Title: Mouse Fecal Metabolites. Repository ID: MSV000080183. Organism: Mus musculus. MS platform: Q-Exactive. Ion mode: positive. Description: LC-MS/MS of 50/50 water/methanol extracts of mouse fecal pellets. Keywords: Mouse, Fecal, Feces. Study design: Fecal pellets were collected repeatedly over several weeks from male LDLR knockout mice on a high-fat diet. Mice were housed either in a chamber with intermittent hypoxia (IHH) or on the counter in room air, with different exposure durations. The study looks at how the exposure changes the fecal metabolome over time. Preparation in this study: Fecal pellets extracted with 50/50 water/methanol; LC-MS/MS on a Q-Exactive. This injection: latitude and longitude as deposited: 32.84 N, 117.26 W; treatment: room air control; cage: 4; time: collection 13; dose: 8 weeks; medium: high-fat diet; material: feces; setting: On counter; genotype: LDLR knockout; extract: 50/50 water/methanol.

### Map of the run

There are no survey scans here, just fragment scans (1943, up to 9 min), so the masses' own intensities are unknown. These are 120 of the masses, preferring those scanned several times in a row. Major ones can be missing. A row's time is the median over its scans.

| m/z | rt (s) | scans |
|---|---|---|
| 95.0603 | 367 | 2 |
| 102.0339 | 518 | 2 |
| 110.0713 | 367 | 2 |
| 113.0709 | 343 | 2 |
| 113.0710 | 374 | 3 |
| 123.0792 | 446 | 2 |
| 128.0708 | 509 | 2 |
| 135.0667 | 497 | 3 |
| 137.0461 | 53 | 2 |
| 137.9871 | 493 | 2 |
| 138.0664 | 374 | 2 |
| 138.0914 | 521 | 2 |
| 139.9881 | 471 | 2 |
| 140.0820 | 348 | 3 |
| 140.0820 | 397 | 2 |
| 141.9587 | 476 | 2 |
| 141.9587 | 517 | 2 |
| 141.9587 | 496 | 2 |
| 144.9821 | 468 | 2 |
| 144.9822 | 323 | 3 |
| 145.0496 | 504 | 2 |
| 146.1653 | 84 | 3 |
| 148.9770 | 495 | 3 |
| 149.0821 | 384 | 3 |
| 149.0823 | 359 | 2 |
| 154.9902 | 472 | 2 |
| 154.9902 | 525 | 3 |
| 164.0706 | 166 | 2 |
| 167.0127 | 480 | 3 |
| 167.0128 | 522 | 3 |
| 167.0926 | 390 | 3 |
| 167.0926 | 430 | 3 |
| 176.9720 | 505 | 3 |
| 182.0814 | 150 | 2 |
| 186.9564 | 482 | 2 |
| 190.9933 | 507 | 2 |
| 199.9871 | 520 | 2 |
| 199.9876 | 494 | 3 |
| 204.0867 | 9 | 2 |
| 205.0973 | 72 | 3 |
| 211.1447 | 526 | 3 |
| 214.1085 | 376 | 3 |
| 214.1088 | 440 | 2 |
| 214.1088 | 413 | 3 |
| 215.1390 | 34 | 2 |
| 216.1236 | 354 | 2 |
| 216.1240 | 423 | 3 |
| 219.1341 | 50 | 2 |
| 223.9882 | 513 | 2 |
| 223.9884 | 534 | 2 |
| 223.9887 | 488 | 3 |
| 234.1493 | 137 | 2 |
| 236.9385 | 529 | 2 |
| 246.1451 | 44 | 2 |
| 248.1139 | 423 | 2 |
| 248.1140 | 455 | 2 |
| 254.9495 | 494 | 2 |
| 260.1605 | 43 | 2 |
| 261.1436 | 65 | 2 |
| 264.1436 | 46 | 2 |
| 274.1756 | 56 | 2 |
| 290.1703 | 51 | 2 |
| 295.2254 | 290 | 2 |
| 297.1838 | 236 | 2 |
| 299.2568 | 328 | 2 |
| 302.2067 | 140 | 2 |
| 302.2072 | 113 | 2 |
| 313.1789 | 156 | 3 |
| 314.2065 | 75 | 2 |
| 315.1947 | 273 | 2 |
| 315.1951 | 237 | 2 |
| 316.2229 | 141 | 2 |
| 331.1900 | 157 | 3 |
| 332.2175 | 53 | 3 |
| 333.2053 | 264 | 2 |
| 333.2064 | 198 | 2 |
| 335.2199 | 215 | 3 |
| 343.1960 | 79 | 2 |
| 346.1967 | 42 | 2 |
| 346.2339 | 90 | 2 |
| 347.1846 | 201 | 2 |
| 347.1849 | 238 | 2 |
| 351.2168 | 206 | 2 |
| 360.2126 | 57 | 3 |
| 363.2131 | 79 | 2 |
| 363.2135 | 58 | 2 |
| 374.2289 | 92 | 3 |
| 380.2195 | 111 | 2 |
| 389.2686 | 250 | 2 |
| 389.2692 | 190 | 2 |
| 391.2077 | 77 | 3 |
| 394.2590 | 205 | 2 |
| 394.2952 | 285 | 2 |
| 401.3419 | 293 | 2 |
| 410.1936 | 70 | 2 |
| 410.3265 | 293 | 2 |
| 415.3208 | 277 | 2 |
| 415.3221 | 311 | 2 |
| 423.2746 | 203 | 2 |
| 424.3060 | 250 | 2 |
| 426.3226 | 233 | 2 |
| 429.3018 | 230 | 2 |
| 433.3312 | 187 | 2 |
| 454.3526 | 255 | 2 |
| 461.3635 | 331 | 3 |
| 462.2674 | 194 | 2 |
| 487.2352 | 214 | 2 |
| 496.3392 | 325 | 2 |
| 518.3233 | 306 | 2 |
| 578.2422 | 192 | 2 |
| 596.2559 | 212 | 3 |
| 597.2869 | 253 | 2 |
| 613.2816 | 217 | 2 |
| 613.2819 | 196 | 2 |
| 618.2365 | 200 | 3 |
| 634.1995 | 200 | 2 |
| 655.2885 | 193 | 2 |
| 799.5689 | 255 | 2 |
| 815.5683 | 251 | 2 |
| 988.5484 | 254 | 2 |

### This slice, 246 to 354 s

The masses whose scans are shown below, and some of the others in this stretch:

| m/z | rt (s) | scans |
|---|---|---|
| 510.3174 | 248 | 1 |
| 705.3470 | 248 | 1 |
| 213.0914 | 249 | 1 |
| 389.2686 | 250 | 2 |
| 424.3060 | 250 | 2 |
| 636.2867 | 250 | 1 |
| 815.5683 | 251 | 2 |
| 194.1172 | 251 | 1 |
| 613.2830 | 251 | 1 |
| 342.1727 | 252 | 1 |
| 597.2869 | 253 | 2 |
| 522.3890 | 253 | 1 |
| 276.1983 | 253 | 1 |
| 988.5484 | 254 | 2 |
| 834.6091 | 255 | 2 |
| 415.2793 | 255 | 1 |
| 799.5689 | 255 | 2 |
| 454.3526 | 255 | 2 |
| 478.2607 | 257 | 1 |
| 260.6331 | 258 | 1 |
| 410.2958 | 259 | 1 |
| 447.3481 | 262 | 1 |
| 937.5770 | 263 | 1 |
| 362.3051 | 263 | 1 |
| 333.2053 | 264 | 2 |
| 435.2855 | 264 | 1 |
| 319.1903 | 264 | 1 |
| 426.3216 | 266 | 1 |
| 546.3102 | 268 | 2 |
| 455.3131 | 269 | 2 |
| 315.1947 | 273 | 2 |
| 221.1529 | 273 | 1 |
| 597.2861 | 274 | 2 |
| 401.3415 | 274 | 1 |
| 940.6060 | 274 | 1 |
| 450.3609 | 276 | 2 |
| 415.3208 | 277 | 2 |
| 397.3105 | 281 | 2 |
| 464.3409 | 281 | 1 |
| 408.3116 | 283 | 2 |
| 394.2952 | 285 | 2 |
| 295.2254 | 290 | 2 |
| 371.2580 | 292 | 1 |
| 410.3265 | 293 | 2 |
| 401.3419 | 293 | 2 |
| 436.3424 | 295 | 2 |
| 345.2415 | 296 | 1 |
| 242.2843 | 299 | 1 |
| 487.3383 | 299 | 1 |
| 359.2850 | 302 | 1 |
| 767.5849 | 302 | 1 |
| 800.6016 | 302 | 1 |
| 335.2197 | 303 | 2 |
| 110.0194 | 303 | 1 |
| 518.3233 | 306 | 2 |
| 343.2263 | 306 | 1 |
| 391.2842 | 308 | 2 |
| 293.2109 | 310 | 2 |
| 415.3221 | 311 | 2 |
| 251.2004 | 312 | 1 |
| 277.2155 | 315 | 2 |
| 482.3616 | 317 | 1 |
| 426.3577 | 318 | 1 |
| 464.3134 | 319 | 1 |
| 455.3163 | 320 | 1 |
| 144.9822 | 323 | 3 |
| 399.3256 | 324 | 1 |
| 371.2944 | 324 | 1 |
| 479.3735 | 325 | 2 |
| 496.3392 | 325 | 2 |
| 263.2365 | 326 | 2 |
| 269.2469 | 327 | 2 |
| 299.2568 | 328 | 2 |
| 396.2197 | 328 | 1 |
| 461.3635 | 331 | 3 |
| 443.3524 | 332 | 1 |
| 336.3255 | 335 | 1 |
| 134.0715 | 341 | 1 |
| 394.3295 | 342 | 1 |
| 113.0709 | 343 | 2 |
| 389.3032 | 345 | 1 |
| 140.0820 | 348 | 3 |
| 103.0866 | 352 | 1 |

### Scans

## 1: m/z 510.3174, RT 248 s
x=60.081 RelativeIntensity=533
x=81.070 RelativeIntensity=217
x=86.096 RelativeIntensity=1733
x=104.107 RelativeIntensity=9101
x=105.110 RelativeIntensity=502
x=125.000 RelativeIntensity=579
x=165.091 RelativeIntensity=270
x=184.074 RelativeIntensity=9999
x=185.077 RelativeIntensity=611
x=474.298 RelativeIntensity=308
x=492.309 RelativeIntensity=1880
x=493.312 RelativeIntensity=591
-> Tentatively the lipid LPC 16:1;O (C24H48NO8P, [M+H]+).
Annotated peaks:
  60.081 C3H10N+
  86.096 C5H12N+
  104.107 C5H14NO+
  125.000 C2H6O4P+
  184.074 C5H15NO4P+
  492.309 C24H47NO7P+ loss of H2O

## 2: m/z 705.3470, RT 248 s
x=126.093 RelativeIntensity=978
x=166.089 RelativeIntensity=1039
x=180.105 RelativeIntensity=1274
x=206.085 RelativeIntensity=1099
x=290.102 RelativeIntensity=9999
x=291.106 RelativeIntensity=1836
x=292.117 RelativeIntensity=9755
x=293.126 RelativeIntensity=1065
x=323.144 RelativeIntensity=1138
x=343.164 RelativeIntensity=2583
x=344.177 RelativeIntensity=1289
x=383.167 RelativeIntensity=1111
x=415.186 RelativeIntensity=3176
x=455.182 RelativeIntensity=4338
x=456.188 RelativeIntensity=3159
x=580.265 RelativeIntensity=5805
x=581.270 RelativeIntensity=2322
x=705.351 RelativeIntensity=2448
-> No confident match or formula.

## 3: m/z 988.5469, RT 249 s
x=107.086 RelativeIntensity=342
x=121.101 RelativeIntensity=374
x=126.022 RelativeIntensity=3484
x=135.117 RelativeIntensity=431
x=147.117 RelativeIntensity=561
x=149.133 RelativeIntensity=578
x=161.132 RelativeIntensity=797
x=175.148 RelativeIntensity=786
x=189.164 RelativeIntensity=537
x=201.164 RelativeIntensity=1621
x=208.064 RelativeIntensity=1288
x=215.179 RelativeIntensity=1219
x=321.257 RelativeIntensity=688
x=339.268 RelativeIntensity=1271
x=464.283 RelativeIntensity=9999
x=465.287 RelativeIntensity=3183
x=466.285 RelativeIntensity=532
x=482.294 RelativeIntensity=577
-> Small ions: 161.132 C12H17+, 149.133 C11H17+, 147.117 C11H15+.

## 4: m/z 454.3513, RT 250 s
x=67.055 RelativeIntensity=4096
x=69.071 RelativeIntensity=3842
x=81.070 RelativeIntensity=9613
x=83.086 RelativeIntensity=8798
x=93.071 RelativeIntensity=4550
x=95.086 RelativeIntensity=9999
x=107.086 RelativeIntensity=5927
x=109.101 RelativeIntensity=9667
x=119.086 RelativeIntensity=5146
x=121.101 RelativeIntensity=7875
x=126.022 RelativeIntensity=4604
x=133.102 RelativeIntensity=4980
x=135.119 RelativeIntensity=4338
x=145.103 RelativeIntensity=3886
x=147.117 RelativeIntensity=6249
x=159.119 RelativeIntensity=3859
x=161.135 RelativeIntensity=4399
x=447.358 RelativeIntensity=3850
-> Likely formula C26H44O5 ([M+NH4]+, ion C26H48NO5+).
Annotated peaks:
  67.055 C5H7+
  69.071 C5H9+
  81.070 C6H9+
  83.086 C6H11+
  93.071 C7H9+
  95.086 C7H11+
  107.086 C8H11+
  109.101 C8H13+
  119.086 C9H11+
  121.101 C9H13+
  133.102 C10H13+
  147.117 C11H15+

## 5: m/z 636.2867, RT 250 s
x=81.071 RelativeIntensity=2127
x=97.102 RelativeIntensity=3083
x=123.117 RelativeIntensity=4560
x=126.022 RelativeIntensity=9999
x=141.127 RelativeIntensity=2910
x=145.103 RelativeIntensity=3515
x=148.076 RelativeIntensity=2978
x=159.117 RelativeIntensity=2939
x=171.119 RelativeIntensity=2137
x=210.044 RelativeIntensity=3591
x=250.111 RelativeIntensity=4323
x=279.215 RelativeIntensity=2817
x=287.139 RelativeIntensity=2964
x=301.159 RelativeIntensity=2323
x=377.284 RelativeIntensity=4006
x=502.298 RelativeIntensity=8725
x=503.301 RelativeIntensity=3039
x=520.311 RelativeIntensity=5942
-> Tentative composition C29H50NO10S2+. A better scan would help confirm this.
Annotated peaks:
  81.071 C6H9+
  97.102 C7H13+
  123.117 C9H15+
  126.022 C2H8NO3S+
  141.127 C9H17O+
  148.076 C9H10NO+
  159.117 C12H15+
  171.119 C10H19S+
  210.044 C6H12NO5S+
  250.111 C10H20NO4S+
  279.215 C18H31S+
  301.159 C22H21O+
  377.284 C27H37O+
  502.298 C25H44NO9+

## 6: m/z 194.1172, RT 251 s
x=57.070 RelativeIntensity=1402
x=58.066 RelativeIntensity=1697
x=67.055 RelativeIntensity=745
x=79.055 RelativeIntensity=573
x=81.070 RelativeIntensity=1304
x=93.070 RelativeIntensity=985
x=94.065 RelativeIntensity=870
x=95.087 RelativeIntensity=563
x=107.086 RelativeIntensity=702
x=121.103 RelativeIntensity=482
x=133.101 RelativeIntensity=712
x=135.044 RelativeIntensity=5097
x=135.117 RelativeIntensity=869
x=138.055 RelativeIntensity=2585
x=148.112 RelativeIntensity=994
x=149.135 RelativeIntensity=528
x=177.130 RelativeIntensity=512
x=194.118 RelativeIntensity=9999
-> Likely formula C11H15NO2 ([M+H]+, ion C11H16NO2+).
Annotated peaks:
  57.070 C4H9+
  58.066 C3H8N+
  67.055 C5H7+
  79.055 C6H7+
  81.070 C6H9+
  93.070 C7H9+
  94.065 C6H8N+
  95.087 C7H11+ loss of C4H5NO2
  107.086 C8H11+ loss of C3H5NO2
  133.101 C10H13+ loss of CH3NO2
  135.044 C8H7O2+ loss of C3H9N
  135.117 C10H15+ loss of CHNO2
  138.055 C7H8NO2+ loss of C4H8
  148.112 C10H14N+ loss of CH2O2
  194.118 C11H16NO2+ precursor
Candidates for C11H15NO2 [M+H]+, with the chance of each:
  Isobutamben, CC(C)COC(=O)c1ccc(N)cc1 (48%)
  something else (52%)

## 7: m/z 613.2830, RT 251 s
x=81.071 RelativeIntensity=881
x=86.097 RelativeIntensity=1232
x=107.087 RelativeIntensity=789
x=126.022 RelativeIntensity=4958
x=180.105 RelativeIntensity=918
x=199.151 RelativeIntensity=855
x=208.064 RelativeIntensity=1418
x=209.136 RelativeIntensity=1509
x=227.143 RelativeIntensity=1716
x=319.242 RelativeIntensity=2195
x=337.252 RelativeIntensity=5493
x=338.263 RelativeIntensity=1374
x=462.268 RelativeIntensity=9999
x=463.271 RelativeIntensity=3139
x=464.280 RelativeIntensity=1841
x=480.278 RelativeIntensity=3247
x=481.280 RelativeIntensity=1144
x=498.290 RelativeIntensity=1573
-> [M+NH4]+ of C26H45NO10S2; a weak lead is 3-Sulfocholyltaurine, CC(CCC(=O)NCCS(=O)(=O)O)C1CCC2C3C(O)CC4CC(OS(=O)(=O)O)CCC4(C)C3CC(O)C12C or something close to it. Class: Steroids and steroid derivatives.
Annotated peaks:
  86.097 C5H12N+
  126.022 C2H8NO3S+
  180.105 C7H18NO2S+
  199.151 C12H23S+
  208.064 C7H14NO4S+
  209.136 C13H21S+
  227.143 C16H19O+
  462.268 C22H40NO9+
  480.278 C22H42NO10+
  498.290 C23H48NO6S2+
Candidates for C26H45NO10S2 [M+NH4]+, with the chance of each:
  3-Sulfocholyltaurine, CC(CCC(=O)NCCS(=O)(=O)O)C1CCC2C3C(O)CC4CC(OS(=O)(=O)O)CCC4(C)C3CC(O)C12C (16%)
  CC(CCC(=O)NCCS(=O)(=O)O)C1CCC2C3C(OS(=O)(=O)O)CC4CC(O)CCC4(C)C3CC(O)C12C (16%)
  something else (68%)

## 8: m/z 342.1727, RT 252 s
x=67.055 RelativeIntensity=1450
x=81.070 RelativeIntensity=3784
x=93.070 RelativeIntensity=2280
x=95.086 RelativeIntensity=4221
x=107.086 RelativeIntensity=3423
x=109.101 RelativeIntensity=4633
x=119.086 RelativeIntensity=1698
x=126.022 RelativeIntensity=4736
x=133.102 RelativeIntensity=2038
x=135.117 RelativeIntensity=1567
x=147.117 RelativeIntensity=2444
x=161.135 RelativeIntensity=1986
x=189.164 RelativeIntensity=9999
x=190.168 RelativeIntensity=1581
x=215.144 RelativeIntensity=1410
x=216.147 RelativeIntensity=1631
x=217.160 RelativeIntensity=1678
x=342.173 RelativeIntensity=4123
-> Tentative composition C17H28NO4S+.
Annotated peaks:
  67.055 C5H7+
  81.070 C6H9+
  93.070 C7H9+
  95.086 C7H11+
  107.086 C8H11+
  109.101 C8H13+
  119.086 C9H11+
  126.022 C2H8NO3S+
  133.102 C10H13+
  135.117 C10H15+
  147.117 C11H15+
  189.164 C14H21+
  215.144 C15H19O+
  217.160 C15H21O+
  342.173 C17H28NO4S+ precursor

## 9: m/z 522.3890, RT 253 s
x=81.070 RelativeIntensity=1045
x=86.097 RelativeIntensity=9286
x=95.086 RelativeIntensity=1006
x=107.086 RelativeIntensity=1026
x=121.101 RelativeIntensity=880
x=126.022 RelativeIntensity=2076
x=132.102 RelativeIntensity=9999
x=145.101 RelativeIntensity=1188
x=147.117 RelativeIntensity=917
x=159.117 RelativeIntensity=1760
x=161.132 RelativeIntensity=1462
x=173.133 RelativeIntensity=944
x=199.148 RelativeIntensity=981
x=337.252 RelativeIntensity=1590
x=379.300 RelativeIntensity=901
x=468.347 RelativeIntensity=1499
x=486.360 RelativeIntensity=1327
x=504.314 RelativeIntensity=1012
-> Ranked ion formulas (unconfirmed): C27H57NO6P+ 0.16; C29H52N3O5+ 0.16. Small ions: 173.133 C13H17+, 161.132 C12H17+, 159.117 C12H15+, 147.117 C11H15+, 145.101 C11H13+, 132.102 C6H14NO2+, 121.101 C9H13+, 107.086 C8H11+, 95.086 C7H11+, 86.097 C5H12N+, 81.070 C6H9+.

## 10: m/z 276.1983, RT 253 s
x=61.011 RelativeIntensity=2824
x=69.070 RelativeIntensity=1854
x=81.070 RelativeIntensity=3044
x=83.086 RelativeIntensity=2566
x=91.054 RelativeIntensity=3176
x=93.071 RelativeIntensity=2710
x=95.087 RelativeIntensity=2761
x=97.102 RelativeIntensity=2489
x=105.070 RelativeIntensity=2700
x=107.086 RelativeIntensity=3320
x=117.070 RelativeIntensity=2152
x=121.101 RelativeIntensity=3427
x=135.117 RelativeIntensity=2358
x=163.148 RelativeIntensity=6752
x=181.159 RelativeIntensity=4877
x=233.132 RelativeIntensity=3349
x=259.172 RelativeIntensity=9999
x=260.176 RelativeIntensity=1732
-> Tentative composition C14H30NO2S+. A better scan would help confirm this.
Annotated peaks:
  61.011 C2H5S+
  69.070 C5H9+
  81.070 C6H9+
  83.086 C6H11+
  91.054 C7H7+
  93.071 C7H9+
  95.087 C7H11+
  105.070 C8H9+
  107.086 C8H11+
  117.070 C9H9+
  121.101 C9H13+
  135.117 C10H15+
  163.148 C12H19+
  181.159 C12H21O+
  259.172 C14H27O2S+ loss of NH3

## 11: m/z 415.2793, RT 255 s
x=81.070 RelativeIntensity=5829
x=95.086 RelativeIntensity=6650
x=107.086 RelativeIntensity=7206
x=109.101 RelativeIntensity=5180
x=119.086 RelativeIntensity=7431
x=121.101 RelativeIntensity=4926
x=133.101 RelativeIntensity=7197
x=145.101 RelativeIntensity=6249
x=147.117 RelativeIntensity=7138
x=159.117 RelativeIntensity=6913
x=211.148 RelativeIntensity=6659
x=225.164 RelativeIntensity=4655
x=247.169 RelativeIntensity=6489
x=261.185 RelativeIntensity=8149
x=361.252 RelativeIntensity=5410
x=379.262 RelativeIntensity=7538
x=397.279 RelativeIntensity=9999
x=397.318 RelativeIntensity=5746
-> Tentative composition C24H40NaO4+. A better scan would help confirm this.
Annotated peaks:
  81.070 C6H9+
  95.086 C7H11+
  107.086 C8H11+
  109.101 C8H13+
  119.086 C9H11+
  121.101 C9H13+
  133.101 C10H13+
  145.101 C11H13+
  147.117 C11H15+
  159.117 C12H15+
  211.148 C16H19+
  225.164 C17H21+
  247.169 C16H23O2+
  261.185 C17H25O2+

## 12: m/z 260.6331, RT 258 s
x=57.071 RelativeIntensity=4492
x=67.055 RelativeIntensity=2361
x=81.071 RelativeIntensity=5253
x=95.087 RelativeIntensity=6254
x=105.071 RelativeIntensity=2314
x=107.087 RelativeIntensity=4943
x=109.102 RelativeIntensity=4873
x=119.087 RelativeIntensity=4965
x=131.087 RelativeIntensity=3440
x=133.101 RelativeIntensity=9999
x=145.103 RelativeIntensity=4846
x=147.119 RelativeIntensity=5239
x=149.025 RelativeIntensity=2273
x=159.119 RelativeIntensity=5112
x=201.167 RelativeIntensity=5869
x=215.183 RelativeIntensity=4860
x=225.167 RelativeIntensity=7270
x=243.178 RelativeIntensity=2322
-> Small ions: 57.071 C4H9+.

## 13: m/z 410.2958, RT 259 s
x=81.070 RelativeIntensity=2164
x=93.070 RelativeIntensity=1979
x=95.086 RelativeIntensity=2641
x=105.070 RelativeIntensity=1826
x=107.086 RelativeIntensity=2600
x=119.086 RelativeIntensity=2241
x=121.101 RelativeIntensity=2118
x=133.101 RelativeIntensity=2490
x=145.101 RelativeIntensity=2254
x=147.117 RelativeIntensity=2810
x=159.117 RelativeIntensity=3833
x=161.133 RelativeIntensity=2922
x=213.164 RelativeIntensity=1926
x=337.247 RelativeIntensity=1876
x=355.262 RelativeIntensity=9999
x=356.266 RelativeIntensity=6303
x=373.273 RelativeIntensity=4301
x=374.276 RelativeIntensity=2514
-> [M+H]+ of C24H40O5; probably Muricholic acid, CC(CCC(=O)O)C1CCC2C3C(O)C(O)C4CC(O)CCC4(C)C3CCC12C or a near isomer. The selected precursor is its M+1 isotope peak.

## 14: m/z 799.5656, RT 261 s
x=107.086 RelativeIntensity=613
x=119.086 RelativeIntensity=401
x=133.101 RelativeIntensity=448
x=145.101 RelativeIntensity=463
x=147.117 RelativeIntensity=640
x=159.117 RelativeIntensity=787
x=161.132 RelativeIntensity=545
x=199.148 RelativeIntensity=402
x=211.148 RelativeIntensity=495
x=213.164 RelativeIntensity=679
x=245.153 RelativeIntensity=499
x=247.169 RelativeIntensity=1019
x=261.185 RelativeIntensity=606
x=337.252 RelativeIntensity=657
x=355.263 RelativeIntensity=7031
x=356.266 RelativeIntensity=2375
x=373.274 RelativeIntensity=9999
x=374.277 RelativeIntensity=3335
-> Small ions: 161.132 C12H17+, 159.117 C12H15+, 147.117 C11H15+, 107.086 C8H11+.

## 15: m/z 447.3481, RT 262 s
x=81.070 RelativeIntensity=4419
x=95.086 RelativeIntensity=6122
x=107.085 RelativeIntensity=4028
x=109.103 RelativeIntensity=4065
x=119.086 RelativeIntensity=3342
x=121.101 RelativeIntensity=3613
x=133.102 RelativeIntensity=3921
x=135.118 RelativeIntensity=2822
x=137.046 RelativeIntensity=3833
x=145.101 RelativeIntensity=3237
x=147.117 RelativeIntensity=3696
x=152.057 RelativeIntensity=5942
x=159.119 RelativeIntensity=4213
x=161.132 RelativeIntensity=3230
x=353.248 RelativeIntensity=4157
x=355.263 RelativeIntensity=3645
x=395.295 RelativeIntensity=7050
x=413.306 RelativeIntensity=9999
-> Tentative composition C28H47O4+. A better scan would help confirm this.

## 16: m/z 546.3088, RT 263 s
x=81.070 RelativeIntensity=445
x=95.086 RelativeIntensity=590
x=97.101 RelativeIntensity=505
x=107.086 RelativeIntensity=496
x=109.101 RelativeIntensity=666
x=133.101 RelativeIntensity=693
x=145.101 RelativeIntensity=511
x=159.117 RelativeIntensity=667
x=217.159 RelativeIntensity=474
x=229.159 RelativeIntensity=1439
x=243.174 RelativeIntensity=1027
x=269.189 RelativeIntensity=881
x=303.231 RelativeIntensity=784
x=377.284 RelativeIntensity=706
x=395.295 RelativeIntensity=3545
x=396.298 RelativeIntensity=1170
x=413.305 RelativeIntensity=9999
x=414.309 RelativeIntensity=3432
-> Tentative composition C27H48NO8S+.

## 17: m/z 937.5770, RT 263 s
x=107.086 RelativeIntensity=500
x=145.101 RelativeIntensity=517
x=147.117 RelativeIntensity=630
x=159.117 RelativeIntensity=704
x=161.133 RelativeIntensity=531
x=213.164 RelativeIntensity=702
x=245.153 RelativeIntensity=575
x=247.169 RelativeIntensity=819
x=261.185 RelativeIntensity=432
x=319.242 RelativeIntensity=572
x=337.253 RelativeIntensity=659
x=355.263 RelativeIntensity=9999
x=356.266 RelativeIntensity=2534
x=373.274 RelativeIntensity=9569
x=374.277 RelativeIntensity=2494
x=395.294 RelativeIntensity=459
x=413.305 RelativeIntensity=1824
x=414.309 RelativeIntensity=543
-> Small ions: 161.133 C12H17+, 159.117 C12H15+, 147.117 C11H15+, 145.101 C11H13+, 107.086 C8H11+.

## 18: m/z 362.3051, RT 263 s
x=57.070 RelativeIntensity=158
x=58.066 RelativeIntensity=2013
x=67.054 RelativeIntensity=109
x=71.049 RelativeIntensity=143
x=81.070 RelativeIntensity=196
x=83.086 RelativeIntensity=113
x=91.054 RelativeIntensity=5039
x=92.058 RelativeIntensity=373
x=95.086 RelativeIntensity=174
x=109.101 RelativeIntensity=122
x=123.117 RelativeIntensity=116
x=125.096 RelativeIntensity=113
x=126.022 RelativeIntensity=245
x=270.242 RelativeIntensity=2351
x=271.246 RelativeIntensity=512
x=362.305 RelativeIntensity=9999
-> [M]+ of C23H40NO2; probably C[N+](C)(CCCCCCCCCCCCCC(=O)O)Cc1ccccc1 or a near isomer. Class: Benzene and substituted derivatives.
Annotated peaks:
  58.066 C3H8N+
  91.054 C7H7+
  270.242 C16H32NO2+ loss of C7H8
  362.305 C23H40NO2+ precursor

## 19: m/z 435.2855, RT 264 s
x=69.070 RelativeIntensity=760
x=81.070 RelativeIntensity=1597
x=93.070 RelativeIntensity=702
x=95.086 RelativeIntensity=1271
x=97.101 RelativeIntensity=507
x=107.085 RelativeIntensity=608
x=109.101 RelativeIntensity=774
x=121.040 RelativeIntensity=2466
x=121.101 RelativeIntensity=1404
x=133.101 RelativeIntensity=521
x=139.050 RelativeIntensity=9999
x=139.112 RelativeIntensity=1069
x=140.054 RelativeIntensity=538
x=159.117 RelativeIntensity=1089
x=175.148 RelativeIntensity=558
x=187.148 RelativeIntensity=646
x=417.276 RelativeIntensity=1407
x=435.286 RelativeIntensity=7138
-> Likely formula C24H38N2O5 ([M+H]+, ion C24H39N2O5+).
Annotated peaks:
  69.070 C5H9+
  81.070 C6H9+
  93.070 C7H9+
  95.086 C7H11+
  97.101 C7H13+
  107.085 C8H11+
  109.101 C8H13+
  121.040 C6H5N2O+
  121.101 C9H13+
  133.101 C10H13+
  139.050 C6H7N2O2+
  139.112 C9H15O+
  159.117 C12H15+
  175.148 C13H19+
  187.148 C14H19+
  417.276 C24H37N2O4+ loss of H2O
  435.286 C24H39N2O5+ precursor

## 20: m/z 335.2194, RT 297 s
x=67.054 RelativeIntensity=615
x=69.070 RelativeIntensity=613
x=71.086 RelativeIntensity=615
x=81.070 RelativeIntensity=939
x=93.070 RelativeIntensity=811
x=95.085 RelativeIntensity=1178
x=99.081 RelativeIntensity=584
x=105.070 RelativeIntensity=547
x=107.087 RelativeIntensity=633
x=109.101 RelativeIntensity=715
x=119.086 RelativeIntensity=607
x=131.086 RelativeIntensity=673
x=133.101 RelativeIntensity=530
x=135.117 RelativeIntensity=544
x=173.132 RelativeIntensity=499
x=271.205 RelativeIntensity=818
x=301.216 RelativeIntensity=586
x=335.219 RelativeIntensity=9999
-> Formula only (level 4): C18H32O4, [M+Na]+.
Annotated peaks:
  67.054 C5H7+
  69.070 C5H9+
  71.086 C5H11+
  81.070 C6H9+
  93.070 C7H9+
  95.085 C7H11+
  99.081 C6H11O+
  105.070 C8H9+
  109.101 C8H13+
  119.086 C9H11+
  131.086 C10H11+
  133.101 C10H13+
  135.117 C10H15+
  173.132 C13H17+
  271.205 C17H28NaO+ loss of CH2O2 + H2O
  335.219 C18H32NaO4+ precursor

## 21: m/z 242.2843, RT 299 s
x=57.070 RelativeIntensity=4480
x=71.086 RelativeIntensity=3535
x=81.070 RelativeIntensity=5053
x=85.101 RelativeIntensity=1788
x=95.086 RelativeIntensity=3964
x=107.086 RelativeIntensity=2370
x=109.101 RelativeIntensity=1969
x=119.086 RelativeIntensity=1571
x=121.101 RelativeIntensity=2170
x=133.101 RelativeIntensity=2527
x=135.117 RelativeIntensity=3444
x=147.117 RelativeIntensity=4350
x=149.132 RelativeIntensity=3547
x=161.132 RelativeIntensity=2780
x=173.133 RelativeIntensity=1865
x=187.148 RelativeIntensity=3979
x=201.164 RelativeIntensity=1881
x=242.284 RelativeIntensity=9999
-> Composition C16H36N+; not identified further.

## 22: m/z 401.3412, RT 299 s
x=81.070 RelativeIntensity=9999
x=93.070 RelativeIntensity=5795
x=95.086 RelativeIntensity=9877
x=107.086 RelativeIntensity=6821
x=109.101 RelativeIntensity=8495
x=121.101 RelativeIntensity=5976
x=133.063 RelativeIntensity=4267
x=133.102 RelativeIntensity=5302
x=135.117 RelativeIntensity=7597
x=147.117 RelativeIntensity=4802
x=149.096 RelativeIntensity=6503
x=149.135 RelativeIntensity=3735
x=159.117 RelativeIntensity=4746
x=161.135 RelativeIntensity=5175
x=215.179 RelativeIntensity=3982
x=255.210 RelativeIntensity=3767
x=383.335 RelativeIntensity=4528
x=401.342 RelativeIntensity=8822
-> Likely formula C27H44O2 ([M+H]+, ion C27H45O2+).
Annotated peaks:
  81.070 C6H9+
  93.070 C7H9+
  95.086 C7H11+
  107.086 C8H11+
  109.101 C8H13+
  121.101 C9H13+
  133.102 C10H13+
  135.117 C10H15+
  147.117 C11H15+
  149.096 C10H13O+
  159.117 C12H15+
  215.179 C16H23+
  255.210 C19H27+
  401.342 C27H45O2+ precursor
Candidates for C27H44O2 [M+H]+, with the chance of each:
  Calcidiol, C=C1CCC(O)CC1=CC=C1CCCC2(C)C1CCC2C(C)CCCC(C)(C)O (16%)
  cholesta-5,24Z-dien-3beta,27-diol, CC(=CCCC(C)C1CCC2C3CC=C4CC(O)CCC4(C)C3CCC12C)CO (5%)
  C=CCOC(=O)CCC(C)C1CCC2C3CCC4CCCCC4(C)C3CCC12C (5%)
  CC(CCCC(C=O)C=O)C1CCC2C3CCC4CCCCC4(C)C3CCC12C (4%)
  CC(C)CCC(=O)C(C)C1CCC2C3CC=C4CCCC(O)C4(C)C3CCC12C (4%)
  something else (66%)

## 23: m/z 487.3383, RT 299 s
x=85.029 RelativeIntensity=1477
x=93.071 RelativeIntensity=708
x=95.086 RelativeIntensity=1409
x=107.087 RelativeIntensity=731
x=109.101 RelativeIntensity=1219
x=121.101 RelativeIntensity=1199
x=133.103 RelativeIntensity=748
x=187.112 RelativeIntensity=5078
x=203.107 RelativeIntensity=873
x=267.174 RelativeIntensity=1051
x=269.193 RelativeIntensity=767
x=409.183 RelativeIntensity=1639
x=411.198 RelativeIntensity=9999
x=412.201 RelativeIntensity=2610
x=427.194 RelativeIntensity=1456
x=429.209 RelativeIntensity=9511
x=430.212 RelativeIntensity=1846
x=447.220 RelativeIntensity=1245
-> Tentative composition C30H47O5+. Much of the strong signal is not assigned to this ion.

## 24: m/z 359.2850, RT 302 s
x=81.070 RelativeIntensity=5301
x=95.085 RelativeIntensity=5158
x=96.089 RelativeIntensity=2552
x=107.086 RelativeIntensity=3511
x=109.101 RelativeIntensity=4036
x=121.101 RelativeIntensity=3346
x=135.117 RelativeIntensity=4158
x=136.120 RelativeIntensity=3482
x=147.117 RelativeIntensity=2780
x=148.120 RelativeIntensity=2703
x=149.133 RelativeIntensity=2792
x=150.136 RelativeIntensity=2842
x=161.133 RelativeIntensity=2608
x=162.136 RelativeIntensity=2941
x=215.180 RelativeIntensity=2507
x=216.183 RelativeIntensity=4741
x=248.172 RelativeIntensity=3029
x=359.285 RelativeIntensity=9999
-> Small ions: 149.133 C11H17+, 147.117 C11H15+, 135.117 C10H15+, 121.101 C9H13+, 109.101 C8H13+, 107.086 C8H11+, 95.085 C7H11+, 81.070 C6H9+.

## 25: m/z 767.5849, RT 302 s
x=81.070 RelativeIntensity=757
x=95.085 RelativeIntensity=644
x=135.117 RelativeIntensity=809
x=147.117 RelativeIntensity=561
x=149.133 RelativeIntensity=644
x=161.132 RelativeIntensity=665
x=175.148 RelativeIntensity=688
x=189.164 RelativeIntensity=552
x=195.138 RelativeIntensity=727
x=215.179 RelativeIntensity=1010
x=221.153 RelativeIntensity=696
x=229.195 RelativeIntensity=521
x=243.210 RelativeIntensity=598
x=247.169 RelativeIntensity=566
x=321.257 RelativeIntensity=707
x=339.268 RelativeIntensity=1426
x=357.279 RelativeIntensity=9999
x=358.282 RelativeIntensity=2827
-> [M+H]+ of C48H78O7; a weak lead is CC(CCC(=O)OC1CCC2(C)C(CCC3C2CC(O)C2(C)C(C(C)CCC(=O)O)CCC32)C1)C1CCC2C3CCC4CC(O)CCC4(C)C3CC(O)C12C or something close to it. Class: Steroids and steroid derivatives.
Annotated peaks:
  81.070 C6H9+
  95.085 C7H11+
  135.117 C10H15+
  147.117 C11H15+
  149.133 C11H17+
  161.132 C12H17+
  175.148 C13H19+
  189.164 C14H21+
  195.138 C12H19O2+
  215.179 C16H23+
  221.153 C14H21O2+
  229.195 C17H25+
  243.210 C18H27+
  247.169 C16H23O2+
  321.257 C24H33+
  339.268 C24H35O+
  357.279 C24H37O2+

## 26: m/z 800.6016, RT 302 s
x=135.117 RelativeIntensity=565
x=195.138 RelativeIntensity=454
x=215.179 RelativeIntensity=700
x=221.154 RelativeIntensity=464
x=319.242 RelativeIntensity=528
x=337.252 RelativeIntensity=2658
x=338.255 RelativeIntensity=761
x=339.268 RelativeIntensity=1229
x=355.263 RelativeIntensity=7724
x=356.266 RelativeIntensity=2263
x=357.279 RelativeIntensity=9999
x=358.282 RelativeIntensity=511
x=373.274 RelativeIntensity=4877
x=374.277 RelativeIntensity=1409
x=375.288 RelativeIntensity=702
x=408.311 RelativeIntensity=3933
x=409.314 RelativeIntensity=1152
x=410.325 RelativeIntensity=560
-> Tentative composition C48H82NO8+. Another ion of the same compound would help confirm this.
Annotated peaks:
  135.117 C10H15+
  195.138 C12H19O2+
  215.179 C16H23+
  221.154 C14H21O2+
  319.242 C24H31+
  337.252 C24H33O+
  339.268 C24H35O+
  355.263 C24H35O2+
  357.279 C24H37O2+
  373.274 C24H37O3+
  375.288 C24H39O3+
  408.311 C24H42NO4+
  410.325 C24H44NO4+

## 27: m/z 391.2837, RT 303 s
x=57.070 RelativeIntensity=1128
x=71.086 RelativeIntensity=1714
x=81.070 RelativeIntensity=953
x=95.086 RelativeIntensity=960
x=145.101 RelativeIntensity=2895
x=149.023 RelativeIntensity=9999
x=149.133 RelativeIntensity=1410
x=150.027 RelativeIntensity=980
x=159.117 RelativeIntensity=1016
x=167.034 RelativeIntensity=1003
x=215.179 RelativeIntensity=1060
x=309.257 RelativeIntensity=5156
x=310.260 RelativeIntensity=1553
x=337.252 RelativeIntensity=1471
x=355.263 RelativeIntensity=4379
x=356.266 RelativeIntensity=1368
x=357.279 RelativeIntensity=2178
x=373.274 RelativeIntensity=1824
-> [M+H]+ of C24H38O4; probably 12-Ketolithocholic acid, CC(CCC(=O)O)C1CCC2C3CCC4CC(O)CCC4(C)C3CC(=O)C12C or a near isomer. Class: Steroids and steroid derivatives.
Annotated peaks:
  57.070 C4H9+
  71.086 C5H11+
  81.070 C6H9+
  95.086 C7H11+
  145.101 C11H13+
  149.023 C8H5O3+
  149.133 C11H17+
  159.117 C12H15+
  167.034 C8H7O4+
  215.179 C16H23+
  309.257 C23H33+
  337.252 C24H33O+ loss of 3 H2O
  355.263 C24H35O2+ loss of 2 H2O
  373.274 C24H37O3+ loss of H2O
Candidates for C24H38O4 [M+H]+, with the chance of each:
  12-Ketolithocholic acid, CC(CCC(=O)O)C1CCC2C3CCC4CC(O)CCC4(C)C3CC(=O)C12C (28%)
  3beta-Hydroxy-11-oxo-5beta-cholan-24-oic Acid, CC(CCC(=O)O)C1CCC2C3CCC4CC(O)CCC4(C)C3C(=O)CC12C (12%)
  3alpha,7beta-Dihydroxy-5beta-chol-22-en-24-oic Acid, CC(C=CC(=O)O)C1CCC2C3C(O)CC4CC(O)CCC4(C)C3CCC12C (6%)
  7beta-Hydroxy-12-oxo-5beta-cholan-24-oic Acid, CC(CCC(=O)O)C1CCC2C3C(O)CC4CCCCC4(C)C3CC(=O)C12C (5%)
  something else (49%)

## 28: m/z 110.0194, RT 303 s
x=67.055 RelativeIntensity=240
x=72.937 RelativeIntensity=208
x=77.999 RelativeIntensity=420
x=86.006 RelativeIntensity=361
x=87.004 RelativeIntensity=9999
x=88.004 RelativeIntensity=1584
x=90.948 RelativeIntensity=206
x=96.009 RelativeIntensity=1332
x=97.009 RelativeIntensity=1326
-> Likely inorganic or metal-containing ion. A better scan would help confirm this.

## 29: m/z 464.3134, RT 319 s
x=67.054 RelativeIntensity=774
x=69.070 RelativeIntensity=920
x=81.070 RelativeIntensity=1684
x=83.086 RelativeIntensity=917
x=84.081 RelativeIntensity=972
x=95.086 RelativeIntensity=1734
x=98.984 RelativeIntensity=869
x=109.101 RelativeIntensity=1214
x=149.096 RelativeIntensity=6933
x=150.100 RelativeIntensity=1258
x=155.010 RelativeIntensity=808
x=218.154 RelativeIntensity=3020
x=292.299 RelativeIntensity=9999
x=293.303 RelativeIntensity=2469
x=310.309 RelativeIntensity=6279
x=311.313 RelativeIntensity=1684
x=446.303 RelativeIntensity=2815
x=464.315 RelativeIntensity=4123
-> Composition C25H47KNO4+; not identified further. Class: Fatty Acyls. Another ion of the same compound would help confirm this.
Annotated peaks:
  67.054 C5H7+
  69.070 C5H9+
  81.070 C6H9+
  83.086 C6H11+
  84.081 C5H10N+
  95.086 C7H11+
  98.984 C2H4KO2+
  109.101 C8H13+
  149.096 C10H13O+
  155.010 C5H8KO3+
  218.154 C14H20NO+
  292.299 C20H38N+
  310.309 C20H40NO+
  446.303 C25H45KNO3+ loss of H2O
  464.315 C25H47KNO4+ precursor

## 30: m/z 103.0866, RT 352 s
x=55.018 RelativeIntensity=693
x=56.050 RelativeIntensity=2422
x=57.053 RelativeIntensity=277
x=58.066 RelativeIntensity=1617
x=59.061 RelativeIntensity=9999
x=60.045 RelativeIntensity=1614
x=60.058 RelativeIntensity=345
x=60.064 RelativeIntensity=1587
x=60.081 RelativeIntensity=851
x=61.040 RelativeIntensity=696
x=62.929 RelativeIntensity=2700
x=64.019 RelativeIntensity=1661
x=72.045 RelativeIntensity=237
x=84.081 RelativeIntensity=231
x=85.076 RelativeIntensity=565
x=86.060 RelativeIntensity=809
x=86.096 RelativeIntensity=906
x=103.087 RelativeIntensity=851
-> Likely formula C4H10N2O ([M+H]+, ion C4H11N2O+).
Annotated peaks:
  55.018 C3H3O+
  56.050 C3H6N+ loss of CH5NO
  58.066 C3H8N+ loss of CH3NO
  59.061 C2H7N2+ loss of C2H4O
  60.045 C2H6NO+ loss of C2H5N
  60.081 C3H10N+ loss of HNCO
  85.076 C4H9N2+ loss of H2O
  86.060 C4H8NO+ loss of NH3
  103.087 C4H11N2O+ precursor
Candidates for C4H10N2O [M+H]+, with the chance of each:
  1,4,5-oxadiazepane, C1COCCNN1 (5%)
  2-methyl-1,3,4-oxadiazinane, CC1NNCCO1 (5%)
  2,5-dimethyl-1,3,4-oxadiazolidine, CC1NNC(C)O1 (4%)
  something else (86%)

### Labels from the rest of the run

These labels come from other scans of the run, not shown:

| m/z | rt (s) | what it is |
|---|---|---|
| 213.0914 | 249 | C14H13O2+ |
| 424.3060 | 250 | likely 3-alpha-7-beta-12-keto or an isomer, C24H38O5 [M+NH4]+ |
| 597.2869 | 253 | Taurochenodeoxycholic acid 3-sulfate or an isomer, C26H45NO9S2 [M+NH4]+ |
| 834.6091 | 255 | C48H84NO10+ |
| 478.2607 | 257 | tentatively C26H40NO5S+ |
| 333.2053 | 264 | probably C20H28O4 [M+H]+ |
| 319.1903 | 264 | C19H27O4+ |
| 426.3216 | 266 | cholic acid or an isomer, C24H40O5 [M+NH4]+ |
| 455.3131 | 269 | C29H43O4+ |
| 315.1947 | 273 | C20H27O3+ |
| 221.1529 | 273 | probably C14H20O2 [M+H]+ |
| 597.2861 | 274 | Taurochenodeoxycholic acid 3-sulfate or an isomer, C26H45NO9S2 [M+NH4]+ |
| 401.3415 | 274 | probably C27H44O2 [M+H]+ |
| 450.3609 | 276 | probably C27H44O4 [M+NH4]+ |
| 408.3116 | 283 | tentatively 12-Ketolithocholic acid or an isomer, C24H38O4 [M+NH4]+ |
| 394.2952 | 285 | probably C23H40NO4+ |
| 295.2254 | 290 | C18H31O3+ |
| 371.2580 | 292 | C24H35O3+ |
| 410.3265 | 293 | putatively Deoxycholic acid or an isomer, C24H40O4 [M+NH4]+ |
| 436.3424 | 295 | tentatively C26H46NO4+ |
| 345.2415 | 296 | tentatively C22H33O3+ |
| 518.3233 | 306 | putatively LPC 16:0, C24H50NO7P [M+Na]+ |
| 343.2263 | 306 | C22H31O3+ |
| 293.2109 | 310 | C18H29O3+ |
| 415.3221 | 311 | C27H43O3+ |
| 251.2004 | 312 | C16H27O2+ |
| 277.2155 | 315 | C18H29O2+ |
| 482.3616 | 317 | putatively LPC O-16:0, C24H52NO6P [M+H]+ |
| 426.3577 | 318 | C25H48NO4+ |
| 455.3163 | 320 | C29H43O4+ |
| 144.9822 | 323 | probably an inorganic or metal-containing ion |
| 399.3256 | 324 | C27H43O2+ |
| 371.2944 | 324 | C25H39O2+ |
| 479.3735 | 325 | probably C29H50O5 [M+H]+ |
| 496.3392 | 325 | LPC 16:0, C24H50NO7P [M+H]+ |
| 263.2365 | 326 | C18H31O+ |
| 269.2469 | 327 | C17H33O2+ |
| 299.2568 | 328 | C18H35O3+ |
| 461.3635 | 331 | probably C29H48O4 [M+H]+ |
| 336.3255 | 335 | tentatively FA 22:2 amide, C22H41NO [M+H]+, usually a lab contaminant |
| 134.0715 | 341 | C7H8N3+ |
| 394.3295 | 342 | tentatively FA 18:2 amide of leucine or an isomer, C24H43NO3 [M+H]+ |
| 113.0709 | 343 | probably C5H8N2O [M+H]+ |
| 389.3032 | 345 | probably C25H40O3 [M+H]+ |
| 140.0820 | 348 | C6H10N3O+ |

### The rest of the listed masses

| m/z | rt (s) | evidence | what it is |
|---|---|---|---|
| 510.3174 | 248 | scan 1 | tentatively LPC 16:1;O, C24H48NO8P [M+H]+ |
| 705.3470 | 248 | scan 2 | not assigned |
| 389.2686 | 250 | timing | probably [M+H-H2O]+ of the molecule that gives 424.3060 (likely 3-alpha-7-beta-12-keto or an isomer) |
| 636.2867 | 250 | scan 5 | tentatively C29H50NO10S2+ |
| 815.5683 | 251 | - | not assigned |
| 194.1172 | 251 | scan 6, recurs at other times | probably C11H15NO2 [M+H]+ (perhaps background, or a peak's tail) |
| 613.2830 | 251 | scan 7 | tentatively 3-Sulfocholyltaurine or an isomer, C26H45NO10S2 [M+NH4]+ |
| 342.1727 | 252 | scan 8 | tentatively C17H28NO4S+ |
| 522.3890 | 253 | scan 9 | not assigned |
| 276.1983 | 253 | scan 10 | tentatively C14H30NO2S+ |
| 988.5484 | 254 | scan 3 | not assigned |
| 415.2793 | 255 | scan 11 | tentatively C24H40NaO4+ |
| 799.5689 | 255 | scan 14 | not assigned |
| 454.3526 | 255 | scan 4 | probably C26H44O5 [M+NH4]+ |
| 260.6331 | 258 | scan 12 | not assigned |
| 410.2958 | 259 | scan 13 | perhaps an isotope peak of C24H41O5+ |
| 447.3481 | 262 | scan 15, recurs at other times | tentatively C28H47O4+ (perhaps background, or a peak's tail) |
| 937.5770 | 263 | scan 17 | not assigned |
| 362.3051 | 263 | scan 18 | likely C[N+](C)(CCCCCCCCCCCCCC(=O)O)Cc1ccccc1 or an isomer, C23H40NO2 [M]+ |
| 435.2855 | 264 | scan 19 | probably C24H38N2O5 [M+H]+ |
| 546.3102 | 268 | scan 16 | tentatively C27H48NO8S+ |
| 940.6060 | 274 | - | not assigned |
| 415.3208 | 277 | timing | probably [M+H-H2O]+ of the molecule that gives 450.3609 (C27H44O4) |
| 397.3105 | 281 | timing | probably [M+H-2H2O]+ of the molecule that gives 450.3609 (C27H44O4) |
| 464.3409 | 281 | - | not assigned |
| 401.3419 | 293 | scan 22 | probably C27H44O2 [M+H]+ |
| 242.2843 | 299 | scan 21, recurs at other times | probably C16H36N+ (perhaps background, or a peak's tail) |
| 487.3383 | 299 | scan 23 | tentatively C30H47O5+ (the spectrum may be mixed) |
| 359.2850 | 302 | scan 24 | not assigned |
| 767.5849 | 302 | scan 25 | tentatively CC(CCC(=O)OC1CCC2(C)C(CCC3C2CC(O)C2(C)C(C(C)CCC(=O)O)CCC32)C1)C1CCC2C3CCC4CC(O)CCC4(C)C3CC(O)C12C or an isomer, C48H78O7 [M+H]+ |
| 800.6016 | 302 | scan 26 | tentatively C48H82NO8+ |
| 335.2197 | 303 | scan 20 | probably C18H32O4 [M+Na]+ |
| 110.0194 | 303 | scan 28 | probably an inorganic or metal-containing ion |
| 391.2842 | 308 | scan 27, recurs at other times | likely 12-Ketolithocholic acid or an isomer, C24H38O4 [M+H]+ (perhaps background, or a peak's tail) |
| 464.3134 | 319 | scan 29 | probably C25H47KNO4+ |
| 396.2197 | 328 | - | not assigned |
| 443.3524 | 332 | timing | probably [M+H-H2O]+ of the molecule that gives 461.3635 (C29H48O4) |
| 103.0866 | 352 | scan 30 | probably C4H10N2O [M+H]+ |

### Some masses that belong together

- At 250 s, 2 masses probably come from one molecule, likely 3-alpha-7-beta-12-keto or an isomer (C24H38O5): 424.3060 [M+NH4]+ and 389.2686 [M+H-H2O]+.
- At 276 s, 3 masses probably come from one molecule, C27H44O4: 450.3609 [M+NH4]+, 415.3208 [M+H-H2O]+ and 397.3105 [M+H-2H2O]+.
- At 331 s, 2 masses probably come from one molecule, C29H48O4: 461.3635 [M+H]+ and 443.3524 [M+H-H2O]+.